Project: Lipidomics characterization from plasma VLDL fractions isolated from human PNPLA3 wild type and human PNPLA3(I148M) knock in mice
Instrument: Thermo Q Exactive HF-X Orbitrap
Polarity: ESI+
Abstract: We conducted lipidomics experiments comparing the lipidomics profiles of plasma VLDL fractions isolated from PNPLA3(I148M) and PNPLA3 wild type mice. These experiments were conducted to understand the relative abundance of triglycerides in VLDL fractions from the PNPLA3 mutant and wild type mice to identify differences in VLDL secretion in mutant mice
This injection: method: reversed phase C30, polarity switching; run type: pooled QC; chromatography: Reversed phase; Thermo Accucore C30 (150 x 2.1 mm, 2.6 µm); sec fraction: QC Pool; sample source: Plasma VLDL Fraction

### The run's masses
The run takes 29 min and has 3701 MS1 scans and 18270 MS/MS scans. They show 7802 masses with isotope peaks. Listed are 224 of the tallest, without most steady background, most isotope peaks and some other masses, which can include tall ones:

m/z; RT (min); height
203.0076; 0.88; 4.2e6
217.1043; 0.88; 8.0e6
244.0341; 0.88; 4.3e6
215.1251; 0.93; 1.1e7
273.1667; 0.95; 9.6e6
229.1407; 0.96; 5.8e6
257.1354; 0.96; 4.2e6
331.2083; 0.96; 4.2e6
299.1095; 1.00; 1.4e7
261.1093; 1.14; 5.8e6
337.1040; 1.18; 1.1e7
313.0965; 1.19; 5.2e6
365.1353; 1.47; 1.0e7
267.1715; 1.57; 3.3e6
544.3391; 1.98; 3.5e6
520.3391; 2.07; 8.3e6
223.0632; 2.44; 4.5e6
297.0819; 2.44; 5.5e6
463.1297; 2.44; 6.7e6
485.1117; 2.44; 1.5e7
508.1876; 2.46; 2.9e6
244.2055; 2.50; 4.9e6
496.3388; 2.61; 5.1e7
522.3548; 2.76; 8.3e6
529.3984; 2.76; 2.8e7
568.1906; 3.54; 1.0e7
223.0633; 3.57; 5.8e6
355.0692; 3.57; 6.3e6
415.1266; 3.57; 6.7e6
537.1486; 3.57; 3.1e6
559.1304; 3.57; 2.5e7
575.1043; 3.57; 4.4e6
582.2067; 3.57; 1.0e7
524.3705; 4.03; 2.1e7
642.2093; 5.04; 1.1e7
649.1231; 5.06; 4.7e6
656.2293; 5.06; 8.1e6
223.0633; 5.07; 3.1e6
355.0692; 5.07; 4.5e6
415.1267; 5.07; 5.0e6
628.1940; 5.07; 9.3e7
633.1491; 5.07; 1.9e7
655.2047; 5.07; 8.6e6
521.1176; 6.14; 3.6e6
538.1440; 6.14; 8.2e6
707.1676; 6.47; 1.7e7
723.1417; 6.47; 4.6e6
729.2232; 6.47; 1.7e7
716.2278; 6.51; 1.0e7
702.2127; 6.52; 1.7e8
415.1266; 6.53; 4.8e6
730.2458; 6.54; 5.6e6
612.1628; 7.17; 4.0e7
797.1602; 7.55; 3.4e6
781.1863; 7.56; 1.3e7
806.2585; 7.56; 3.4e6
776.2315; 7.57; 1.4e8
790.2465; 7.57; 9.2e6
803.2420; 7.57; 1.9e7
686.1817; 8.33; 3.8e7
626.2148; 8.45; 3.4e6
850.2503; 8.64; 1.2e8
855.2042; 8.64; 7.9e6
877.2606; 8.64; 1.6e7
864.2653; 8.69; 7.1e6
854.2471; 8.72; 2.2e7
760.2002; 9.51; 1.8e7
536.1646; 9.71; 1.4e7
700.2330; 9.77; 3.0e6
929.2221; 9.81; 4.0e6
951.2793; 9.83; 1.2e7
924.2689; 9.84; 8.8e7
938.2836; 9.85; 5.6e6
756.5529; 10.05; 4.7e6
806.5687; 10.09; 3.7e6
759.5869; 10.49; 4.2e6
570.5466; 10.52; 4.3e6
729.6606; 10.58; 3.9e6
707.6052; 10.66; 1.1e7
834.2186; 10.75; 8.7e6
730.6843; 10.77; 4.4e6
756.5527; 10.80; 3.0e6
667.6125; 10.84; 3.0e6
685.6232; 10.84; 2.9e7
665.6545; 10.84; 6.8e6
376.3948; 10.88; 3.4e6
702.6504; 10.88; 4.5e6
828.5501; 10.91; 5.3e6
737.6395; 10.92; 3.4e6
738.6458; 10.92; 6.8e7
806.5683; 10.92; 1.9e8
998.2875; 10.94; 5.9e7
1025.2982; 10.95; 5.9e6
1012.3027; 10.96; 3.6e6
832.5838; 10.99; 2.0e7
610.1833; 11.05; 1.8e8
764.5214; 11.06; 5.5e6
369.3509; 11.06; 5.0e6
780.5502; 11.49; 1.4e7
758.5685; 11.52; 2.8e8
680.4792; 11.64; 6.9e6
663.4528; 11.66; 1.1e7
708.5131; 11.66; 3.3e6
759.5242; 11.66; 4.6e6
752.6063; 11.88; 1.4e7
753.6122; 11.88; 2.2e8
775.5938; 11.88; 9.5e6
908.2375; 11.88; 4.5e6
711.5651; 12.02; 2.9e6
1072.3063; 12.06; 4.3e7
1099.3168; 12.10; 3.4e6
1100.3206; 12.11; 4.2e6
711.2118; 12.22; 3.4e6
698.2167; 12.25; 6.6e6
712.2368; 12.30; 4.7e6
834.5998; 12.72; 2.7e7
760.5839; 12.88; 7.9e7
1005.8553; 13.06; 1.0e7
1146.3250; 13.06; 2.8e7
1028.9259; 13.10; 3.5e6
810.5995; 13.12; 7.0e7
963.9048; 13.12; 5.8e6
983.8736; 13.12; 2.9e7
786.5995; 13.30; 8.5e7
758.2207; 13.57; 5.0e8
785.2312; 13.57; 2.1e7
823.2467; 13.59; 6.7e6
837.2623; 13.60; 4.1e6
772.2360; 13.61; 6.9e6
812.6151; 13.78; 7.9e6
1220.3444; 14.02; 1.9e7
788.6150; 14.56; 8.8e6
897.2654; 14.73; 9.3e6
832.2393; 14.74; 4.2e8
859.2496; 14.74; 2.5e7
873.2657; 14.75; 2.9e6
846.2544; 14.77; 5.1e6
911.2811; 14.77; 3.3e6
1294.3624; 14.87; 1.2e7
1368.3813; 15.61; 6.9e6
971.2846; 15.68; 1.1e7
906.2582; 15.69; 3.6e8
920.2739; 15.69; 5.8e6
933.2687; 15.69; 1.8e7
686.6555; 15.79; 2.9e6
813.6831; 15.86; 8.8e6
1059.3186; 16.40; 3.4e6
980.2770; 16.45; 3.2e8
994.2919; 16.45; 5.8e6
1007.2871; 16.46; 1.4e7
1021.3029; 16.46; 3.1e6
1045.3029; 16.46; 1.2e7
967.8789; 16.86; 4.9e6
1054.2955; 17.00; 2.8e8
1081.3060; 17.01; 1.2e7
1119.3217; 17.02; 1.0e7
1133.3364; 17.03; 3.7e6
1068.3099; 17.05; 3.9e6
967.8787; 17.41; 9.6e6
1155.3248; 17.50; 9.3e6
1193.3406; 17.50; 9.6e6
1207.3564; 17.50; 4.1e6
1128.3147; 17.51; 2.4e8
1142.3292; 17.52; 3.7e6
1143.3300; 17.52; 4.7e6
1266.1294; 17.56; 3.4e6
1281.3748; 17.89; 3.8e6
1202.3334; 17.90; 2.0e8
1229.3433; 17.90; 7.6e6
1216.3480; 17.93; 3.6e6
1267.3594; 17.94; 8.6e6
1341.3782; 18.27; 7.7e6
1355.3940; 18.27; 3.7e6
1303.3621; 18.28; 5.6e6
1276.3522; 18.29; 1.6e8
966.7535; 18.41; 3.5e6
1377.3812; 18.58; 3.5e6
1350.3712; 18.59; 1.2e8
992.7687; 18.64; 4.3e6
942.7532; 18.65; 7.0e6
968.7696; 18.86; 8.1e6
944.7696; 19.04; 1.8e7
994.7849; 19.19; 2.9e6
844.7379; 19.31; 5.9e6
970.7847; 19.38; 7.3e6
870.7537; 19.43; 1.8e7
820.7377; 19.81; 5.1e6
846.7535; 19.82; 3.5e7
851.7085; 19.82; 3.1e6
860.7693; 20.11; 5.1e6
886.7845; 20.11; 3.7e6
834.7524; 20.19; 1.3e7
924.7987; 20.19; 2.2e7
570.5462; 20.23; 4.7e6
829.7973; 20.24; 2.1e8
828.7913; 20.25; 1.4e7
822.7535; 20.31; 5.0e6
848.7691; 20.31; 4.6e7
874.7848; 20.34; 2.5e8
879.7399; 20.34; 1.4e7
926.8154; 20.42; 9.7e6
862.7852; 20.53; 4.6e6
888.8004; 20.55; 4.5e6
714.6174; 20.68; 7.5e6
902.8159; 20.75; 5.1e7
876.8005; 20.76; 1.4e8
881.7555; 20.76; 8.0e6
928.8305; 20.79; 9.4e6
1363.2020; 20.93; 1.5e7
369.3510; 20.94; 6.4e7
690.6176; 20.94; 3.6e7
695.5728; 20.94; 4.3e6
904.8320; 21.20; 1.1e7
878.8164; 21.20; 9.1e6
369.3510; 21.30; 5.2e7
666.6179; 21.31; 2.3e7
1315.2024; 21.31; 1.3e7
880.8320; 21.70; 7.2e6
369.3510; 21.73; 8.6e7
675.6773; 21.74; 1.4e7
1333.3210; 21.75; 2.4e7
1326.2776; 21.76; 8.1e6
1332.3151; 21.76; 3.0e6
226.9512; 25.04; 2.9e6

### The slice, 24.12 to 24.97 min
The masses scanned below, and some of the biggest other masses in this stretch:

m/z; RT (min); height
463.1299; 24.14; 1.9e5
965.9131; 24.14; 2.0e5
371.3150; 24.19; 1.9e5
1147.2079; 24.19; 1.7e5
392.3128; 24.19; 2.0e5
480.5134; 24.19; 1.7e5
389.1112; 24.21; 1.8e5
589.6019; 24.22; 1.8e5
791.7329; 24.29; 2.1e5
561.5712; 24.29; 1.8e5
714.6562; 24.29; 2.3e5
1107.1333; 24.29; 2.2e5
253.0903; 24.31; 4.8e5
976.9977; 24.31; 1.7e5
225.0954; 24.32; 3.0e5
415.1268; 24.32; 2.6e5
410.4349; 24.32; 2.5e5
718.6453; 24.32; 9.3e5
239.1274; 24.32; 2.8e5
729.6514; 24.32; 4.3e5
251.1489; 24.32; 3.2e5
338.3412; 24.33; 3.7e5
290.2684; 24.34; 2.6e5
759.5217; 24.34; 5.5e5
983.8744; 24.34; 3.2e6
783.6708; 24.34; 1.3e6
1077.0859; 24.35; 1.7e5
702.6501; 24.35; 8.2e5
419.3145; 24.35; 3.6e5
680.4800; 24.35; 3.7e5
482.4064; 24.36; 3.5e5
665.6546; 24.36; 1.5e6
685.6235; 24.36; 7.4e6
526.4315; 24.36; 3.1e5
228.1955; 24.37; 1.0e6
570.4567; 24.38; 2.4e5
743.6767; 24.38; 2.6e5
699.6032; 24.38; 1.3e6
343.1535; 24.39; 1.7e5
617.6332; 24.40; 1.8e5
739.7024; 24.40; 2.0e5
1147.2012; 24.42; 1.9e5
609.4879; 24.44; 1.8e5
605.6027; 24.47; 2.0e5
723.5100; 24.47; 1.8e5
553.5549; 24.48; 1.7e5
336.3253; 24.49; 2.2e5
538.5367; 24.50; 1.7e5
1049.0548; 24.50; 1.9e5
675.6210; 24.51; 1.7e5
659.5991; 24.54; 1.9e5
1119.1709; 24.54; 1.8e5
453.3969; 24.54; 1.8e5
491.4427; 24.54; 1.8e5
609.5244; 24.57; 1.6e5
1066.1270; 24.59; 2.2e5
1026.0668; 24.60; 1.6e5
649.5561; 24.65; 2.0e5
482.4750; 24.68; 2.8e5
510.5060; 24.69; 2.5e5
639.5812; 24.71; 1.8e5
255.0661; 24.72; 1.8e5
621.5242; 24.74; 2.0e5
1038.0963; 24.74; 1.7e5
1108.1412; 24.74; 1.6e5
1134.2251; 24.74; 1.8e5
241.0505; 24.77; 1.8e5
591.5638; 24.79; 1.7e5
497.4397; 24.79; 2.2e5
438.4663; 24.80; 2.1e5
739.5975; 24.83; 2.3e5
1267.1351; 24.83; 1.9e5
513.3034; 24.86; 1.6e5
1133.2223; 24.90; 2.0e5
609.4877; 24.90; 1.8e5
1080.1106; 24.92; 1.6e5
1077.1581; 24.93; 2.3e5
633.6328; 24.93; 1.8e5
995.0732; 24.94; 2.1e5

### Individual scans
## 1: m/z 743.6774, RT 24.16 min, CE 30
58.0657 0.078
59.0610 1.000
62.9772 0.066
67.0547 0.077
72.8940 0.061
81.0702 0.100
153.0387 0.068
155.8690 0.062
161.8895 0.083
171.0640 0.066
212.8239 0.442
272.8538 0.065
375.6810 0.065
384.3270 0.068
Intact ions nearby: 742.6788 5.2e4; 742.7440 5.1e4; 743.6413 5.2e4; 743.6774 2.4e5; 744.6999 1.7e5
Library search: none. No confident formula. By mass alone: 81.0702 C6H9+, 67.0547 C5H7+, 58.0657 C3H8N+.

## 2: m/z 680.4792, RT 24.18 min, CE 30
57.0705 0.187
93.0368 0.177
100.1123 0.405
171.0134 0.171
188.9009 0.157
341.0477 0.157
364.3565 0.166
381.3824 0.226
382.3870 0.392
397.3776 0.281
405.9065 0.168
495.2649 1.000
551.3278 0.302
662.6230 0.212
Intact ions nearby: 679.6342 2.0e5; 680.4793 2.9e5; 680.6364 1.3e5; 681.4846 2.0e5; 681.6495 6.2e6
Best ion formula, uncertain: C42H67NO4P+. Another ion of the same compound would help confirm this.

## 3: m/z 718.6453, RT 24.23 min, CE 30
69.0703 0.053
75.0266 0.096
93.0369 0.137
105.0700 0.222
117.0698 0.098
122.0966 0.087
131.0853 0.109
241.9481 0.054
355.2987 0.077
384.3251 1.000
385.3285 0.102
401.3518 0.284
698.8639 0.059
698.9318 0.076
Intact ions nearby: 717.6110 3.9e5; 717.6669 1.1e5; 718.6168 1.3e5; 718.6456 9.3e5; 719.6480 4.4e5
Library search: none. No confident formula. By mass alone: 131.0853 C10H11+, 122.0966 C8H12N+, 117.0698 C9H9+, 105.0700 C8H9+, 69.0703 C5H9+.

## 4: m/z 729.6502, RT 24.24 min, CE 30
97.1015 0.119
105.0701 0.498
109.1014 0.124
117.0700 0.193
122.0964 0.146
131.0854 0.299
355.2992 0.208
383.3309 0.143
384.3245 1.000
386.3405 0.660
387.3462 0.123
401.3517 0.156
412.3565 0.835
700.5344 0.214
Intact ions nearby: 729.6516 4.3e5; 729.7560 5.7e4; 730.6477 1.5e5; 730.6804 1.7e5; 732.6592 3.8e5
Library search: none. No confident formula. By mass alone: 131.0854 C10H11+, 122.0964 C8H12N+, 117.0700 C9H9+, 109.1014 C8H13+, 105.0701 C8H9+, 97.1015 C7H13+.

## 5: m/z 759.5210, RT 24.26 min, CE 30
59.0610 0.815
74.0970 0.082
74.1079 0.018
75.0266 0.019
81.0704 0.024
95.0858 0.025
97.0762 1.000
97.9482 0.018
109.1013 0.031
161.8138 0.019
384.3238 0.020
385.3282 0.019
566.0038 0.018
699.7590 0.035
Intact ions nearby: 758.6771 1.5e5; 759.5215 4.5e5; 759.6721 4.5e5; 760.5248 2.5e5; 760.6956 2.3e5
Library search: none. Candidate ion formulas, none certain: C36H75N2O14+, score 0.11. By mass alone: 97.0762 C5H9N2+, 74.0970 C4H12N+.

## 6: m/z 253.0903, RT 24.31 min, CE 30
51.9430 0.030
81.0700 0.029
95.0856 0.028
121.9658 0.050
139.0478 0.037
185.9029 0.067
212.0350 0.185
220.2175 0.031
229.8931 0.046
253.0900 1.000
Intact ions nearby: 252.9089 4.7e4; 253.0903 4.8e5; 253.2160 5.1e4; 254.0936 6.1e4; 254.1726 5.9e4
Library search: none. No confident formula. By mass alone: 95.0856 C7H11+, 81.0700 C6H9+.

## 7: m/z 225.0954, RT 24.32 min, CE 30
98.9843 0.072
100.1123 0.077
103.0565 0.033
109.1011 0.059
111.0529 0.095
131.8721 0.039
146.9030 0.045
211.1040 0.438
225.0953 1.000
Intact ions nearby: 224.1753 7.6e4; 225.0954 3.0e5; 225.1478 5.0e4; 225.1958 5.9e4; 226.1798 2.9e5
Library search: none. No confident formula. By mass alone: 109.1011 C8H13+.

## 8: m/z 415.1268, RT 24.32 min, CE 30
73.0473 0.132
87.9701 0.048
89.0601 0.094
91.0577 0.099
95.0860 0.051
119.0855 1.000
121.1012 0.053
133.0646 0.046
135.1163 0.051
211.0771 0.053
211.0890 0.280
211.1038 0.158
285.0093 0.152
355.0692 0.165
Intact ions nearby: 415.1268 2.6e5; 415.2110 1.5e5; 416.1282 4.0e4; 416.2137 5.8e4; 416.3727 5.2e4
Likely siloxane background ion.

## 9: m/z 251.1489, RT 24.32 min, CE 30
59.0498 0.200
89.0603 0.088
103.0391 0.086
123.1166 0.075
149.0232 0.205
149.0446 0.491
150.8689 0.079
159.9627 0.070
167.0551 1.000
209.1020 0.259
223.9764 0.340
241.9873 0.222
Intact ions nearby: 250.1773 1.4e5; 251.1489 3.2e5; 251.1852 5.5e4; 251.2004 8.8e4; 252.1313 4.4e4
Likely siloxane background ion.

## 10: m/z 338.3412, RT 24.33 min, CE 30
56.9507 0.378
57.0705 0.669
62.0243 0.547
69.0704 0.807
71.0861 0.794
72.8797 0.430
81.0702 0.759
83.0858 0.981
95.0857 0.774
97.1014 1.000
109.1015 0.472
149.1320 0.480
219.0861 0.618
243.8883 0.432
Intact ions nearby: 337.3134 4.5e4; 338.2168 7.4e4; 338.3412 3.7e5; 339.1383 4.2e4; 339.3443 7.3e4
Composition C22H44NO+; not identified further.
Fragment ions:
149.1320 C11H17+
109.1015 C8H13+
97.1014 C7H13+
95.0857 C7H11+
83.0858 C6H11+
81.0702 C6H9+
71.0861 C5H11+
69.0704 C5H9+
57.0705 C4H9+

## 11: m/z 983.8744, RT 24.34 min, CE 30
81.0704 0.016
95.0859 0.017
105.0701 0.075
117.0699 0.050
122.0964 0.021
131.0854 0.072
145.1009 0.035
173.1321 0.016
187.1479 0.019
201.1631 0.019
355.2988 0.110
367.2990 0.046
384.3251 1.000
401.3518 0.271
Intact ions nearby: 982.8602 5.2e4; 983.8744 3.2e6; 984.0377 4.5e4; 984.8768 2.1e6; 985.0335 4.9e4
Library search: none. No confident formula. By mass alone: 131.0854 C10H11+, 105.0701 C8H9+.

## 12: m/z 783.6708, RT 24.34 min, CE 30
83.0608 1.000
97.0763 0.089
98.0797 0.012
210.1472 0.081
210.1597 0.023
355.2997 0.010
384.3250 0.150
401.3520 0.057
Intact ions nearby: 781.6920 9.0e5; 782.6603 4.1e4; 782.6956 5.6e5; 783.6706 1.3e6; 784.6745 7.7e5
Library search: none. No confident formula. By mass alone: 97.0763 C5H9N2+, 83.0608 C4H7N2+.

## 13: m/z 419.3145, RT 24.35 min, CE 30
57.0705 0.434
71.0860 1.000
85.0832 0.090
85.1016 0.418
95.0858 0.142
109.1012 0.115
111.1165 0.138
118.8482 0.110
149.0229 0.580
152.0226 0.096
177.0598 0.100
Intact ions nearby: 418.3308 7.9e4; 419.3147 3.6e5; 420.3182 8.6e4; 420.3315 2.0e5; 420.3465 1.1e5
Ion C26H43O4+, likely [M+H]+ of C26H42O4; structure open. Class: Benzene and substituted derivatives.
Fragment ions:
149.0229 C8H5O3+
111.1165 C8H15+
109.1012 C8H13+
95.0858 C7H11+
85.1016 C6H13+
71.0860 C5H11+
57.0705 C4H9+

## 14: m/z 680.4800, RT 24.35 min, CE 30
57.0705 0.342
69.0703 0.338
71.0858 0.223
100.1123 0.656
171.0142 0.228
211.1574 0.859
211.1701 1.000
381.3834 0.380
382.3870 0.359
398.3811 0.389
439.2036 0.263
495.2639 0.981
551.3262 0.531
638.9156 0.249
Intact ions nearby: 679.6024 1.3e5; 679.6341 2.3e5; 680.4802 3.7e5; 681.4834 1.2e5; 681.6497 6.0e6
Best ion formula, uncertain: C42H67NO4P+. Another ion of the same compound would help confirm this.

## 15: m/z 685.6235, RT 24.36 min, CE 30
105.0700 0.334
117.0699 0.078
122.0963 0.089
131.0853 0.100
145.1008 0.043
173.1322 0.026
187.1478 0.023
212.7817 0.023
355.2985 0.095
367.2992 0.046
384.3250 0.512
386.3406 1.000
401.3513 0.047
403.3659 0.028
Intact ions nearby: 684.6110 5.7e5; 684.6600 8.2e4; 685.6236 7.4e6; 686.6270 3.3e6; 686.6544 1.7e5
Best ion formula, uncertain: C44H81N2O3+.

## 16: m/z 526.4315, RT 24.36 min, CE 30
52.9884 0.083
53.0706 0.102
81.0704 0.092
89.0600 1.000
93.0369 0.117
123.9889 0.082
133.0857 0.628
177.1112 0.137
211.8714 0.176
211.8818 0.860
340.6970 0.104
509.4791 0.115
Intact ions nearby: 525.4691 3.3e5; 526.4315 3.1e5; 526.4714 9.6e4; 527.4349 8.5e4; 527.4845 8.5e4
Best ion formula, uncertain: C27H60NO8+. The call may need more than this one scan.
Fragment ions:
81.0704 C6H9+
Possible structures for C27H56O8 [M+NH4]+ (probability):
CCCCCCCCCCCCCOCCOCCOCCOCCOCCOCCOCCO: 10%
CC(C)CCCCCCCCCCOCCOCCOCCOCCOCCOCCOCCO: 7%
not listed: 83%

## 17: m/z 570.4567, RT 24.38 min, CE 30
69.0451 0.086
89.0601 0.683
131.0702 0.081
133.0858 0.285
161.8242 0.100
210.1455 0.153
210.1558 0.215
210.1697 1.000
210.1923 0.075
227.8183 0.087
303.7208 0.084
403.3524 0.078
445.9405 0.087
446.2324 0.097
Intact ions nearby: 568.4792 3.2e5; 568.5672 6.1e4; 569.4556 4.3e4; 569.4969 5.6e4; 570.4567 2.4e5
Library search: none. No confident formula. By mass alone: 133.0858 C6H13O3+, 131.0702 C6H11O3+, 89.0601 C4H9O2+, 69.0451 C3H5N2+. Often a marker: 133.0858 (polyethylene glycol unit), 89.0601 (polyethylene glycol unit); isomers are possible.

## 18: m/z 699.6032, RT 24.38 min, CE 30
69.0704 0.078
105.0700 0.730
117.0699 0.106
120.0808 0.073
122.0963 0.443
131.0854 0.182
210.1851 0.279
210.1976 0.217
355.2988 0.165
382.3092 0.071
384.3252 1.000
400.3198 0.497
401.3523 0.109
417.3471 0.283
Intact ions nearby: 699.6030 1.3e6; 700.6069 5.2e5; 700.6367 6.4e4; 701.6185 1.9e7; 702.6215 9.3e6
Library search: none. No confident formula. By mass alone: 131.0854 C10H11+, 122.0963 C8H12N+, 120.0808 C8H10N+, 117.0699 C9H9+, 105.0700 C8H9+, 69.0704 C5H9+.

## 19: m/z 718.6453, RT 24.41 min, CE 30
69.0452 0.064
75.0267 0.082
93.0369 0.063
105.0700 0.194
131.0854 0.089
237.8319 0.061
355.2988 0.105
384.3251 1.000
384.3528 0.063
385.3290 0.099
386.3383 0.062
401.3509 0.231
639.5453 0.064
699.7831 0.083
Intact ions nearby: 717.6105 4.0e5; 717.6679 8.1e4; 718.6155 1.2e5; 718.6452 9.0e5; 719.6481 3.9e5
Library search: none. No confident formula. By mass alone: 131.0854 C10H11+, 105.0700 C8H9+, 69.0452 C3H5N2+.

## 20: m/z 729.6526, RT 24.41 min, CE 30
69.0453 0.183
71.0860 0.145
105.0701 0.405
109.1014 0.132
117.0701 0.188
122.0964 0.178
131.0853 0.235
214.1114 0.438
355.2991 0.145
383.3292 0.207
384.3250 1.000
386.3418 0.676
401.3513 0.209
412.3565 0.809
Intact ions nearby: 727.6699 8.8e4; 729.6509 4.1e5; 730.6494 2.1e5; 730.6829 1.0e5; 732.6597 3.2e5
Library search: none. No confident formula. By mass alone: 131.0853 C10H11+, 122.0964 C8H12N+, 117.0701 C9H9+, 109.1014 C8H13+, 105.0701 C8H9+, 71.0860 C5H11+, 69.0453 C3H5N2+.

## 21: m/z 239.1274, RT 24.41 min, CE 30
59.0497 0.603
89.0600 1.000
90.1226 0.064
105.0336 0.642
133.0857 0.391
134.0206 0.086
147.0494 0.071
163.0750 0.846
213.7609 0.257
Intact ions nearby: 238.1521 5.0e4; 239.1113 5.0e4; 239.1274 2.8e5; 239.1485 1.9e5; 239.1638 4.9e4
Ion C13H19O4+, likely [M+H]+ of C13H18O4; structure open.
Fragment ions:
163.0750 C10H11O2+ (C3H8O2 lost)
133.0857 C6H13O3+
105.0336 C7H5O+
89.0600 C4H9O2+
59.0497 C3H7O+
Possible structures for C13H18O4 [M+H]+ (probability):
2-[2-(2-methoxyethoxy)ethoxy]-1-phenylethanone, COCCOCCOCC(=O)c1ccccc1: 14%
1-(2-hydroxypropoxy)propan-2-yl benzoate, CC(O)COCC(C)OC(=O)c1ccccc1: 9%
not listed: 77%

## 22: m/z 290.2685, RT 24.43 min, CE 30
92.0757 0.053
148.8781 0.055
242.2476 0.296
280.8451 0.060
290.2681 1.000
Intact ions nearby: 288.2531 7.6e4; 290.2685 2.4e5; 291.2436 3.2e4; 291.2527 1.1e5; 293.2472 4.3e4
Best ion formula, uncertain: C16H36NO3+.
Fragment ions:
290.2681 C16H36NO3+ (precursor)
242.2476 C15H32NO+ (CH4O2 lost)

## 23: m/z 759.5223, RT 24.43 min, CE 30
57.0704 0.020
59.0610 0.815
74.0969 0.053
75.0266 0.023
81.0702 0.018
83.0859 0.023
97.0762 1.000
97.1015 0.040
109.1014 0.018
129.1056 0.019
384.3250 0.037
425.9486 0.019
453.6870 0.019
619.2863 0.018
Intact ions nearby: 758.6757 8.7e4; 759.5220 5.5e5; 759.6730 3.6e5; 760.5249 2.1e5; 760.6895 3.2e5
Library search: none. No confident formula. By mass alone: 97.0762 C5H9N2+, 74.0969 C4H12N+.

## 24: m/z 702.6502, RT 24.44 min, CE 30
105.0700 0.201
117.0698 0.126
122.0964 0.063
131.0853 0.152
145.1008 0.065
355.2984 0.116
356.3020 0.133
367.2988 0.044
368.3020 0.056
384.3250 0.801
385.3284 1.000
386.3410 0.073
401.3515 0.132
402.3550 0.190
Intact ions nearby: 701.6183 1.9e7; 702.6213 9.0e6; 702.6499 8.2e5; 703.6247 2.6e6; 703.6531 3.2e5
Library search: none. No confident formula. By mass alone: 145.1008 C11H13+, 131.0853 C10H11+, 122.0964 C8H12N+, 117.0698 C9H9+, 105.0700 C8H9+. The spectrum may be mixed.

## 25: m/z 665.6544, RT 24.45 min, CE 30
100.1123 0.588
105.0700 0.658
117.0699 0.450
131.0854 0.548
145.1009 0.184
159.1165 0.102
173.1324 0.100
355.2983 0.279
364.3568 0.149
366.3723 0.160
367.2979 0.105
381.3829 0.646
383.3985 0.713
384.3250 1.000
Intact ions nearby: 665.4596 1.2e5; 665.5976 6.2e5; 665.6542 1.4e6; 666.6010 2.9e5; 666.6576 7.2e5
Ion C42H85N2O3+, likely [M+H]+ of C42H84N2O3; structure open.
Fragment ions:
366.3723 C24H48NO+
364.3568 C24H46NO+
173.1324 C13H17+
159.1165 C12H15+
145.1009 C11H13+
131.0854 C10H11+
117.0699 C9H9+
105.0700 C8H9+
100.1123 C6H14N+
Possible structures for C42H84N2O3 [M+H]+ (probability):
CCCCCCCCCCCCCCCCCC(=O)NCCCCCCNC(=O)CCCCCCCCCCC(O)CCCCCC (in silico): 11%
not listed: 89%

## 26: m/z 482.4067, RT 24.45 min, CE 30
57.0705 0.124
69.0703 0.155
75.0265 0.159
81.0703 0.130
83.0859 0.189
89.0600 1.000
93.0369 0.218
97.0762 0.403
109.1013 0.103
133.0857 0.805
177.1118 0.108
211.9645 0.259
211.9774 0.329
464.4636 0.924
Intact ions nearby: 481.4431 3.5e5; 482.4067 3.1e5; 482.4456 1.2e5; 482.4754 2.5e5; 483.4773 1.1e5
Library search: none. No confident formula. By mass alone: 133.0857 C6H13O3+, 109.1013 C8H13+, 97.0762 C5H9N2+, 89.0600 C4H9O2+, 83.0859 C6H11+, 81.0703 C6H9+, 69.0703 C5H9+. Often a marker: 133.0857 (polyethylene glycol unit), 89.0600 (polyethylene glycol unit); isomers are possible. The spectrum may be mixed.

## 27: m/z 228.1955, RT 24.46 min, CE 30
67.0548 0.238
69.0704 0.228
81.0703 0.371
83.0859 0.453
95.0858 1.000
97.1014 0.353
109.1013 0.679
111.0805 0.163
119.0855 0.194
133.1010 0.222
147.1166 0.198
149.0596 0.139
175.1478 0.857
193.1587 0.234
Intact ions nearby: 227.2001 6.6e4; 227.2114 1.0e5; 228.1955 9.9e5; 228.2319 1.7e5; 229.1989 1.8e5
Composition C13H26NO2+; not identified further. Class: Fatty Acyls.
Fragment ions:
193.1587 C13H21O+ (H2O + NH3 lost)
175.1478 C13H19+ (2 H2O + NH3 lost)
147.1166 C11H15+
133.1010 C10H13+
119.0855 C9H11+
111.0805 C7H11O+
109.1013 C8H13+
97.1014 C7H13+
95.0858 C7H11+
83.0859 C6H11+
81.0703 C6H9+
69.0704 C5H9+
67.0548 C5H7+

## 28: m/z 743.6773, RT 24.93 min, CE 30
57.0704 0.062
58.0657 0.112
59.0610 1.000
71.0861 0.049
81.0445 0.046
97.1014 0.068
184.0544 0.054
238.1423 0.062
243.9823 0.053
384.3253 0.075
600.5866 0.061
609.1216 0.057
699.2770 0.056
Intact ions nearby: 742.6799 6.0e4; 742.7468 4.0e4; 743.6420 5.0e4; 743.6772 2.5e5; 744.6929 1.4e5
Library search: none. No confident formula. By mass alone: 97.1014 C7H13+, 57.0704 C4H9+.

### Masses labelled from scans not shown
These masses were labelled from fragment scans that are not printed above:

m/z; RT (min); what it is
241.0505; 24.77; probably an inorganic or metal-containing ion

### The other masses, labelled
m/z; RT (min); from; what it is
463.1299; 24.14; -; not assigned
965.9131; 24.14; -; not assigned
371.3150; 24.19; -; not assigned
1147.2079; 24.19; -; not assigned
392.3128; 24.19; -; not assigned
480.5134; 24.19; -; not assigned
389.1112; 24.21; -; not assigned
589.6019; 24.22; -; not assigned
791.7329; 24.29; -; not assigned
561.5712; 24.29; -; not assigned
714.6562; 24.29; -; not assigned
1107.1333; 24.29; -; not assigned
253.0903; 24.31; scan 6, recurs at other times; not assigned (perhaps background, or a peak's tail)
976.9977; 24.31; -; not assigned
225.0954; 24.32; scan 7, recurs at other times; not assigned (perhaps background, or a peak's tail)
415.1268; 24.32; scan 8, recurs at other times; probably a siloxane background ion (perhaps background, or a peak's tail)
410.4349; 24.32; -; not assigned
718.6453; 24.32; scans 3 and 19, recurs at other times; not assigned (perhaps background, or a peak's tail)
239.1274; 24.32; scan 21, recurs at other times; probably C13H18O4 [M+H]+ (perhaps background, or a peak's tail)
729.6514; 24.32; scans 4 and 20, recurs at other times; not assigned (perhaps background, or a peak's tail)
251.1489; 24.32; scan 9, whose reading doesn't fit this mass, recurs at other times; not assigned (perhaps background, or a peak's tail)
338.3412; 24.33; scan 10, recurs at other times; C22H44NO+ (perhaps background, or a peak's tail)
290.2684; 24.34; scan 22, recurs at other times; tentatively C16H36NO3+ (perhaps background, or a peak's tail)
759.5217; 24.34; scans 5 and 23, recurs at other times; not assigned (perhaps background, or a peak's tail)
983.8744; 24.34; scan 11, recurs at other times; not assigned (perhaps background, or a peak's tail)
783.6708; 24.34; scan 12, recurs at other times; not assigned (perhaps background, or a peak's tail)
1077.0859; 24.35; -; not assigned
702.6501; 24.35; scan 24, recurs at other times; not assigned (perhaps background, or a peak's tail)
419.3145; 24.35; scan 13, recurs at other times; probably C26H42O4 [M+H]+ (perhaps background, or a peak's tail)
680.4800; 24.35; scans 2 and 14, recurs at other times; tentatively C42H67NO4P+ (perhaps background, or a peak's tail)
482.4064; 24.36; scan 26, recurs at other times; not assigned (perhaps background, or a peak's tail)
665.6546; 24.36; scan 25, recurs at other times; probably C42H84N2O3 [M+H]+ (perhaps background, or a peak's tail)
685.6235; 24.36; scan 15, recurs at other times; tentatively C44H81N2O3+ (perhaps background, or a peak's tail)
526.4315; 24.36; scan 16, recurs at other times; tentatively C27H60NO8+ (perhaps background, or a peak's tail)
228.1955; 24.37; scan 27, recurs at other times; C13H26NO2+ (perhaps background, or a peak's tail)
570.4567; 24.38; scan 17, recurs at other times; not assigned (perhaps background, or a peak's tail)
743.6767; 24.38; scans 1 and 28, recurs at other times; not assigned (perhaps background, or a peak's tail)
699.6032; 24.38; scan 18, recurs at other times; not assigned (perhaps background, or a peak's tail)
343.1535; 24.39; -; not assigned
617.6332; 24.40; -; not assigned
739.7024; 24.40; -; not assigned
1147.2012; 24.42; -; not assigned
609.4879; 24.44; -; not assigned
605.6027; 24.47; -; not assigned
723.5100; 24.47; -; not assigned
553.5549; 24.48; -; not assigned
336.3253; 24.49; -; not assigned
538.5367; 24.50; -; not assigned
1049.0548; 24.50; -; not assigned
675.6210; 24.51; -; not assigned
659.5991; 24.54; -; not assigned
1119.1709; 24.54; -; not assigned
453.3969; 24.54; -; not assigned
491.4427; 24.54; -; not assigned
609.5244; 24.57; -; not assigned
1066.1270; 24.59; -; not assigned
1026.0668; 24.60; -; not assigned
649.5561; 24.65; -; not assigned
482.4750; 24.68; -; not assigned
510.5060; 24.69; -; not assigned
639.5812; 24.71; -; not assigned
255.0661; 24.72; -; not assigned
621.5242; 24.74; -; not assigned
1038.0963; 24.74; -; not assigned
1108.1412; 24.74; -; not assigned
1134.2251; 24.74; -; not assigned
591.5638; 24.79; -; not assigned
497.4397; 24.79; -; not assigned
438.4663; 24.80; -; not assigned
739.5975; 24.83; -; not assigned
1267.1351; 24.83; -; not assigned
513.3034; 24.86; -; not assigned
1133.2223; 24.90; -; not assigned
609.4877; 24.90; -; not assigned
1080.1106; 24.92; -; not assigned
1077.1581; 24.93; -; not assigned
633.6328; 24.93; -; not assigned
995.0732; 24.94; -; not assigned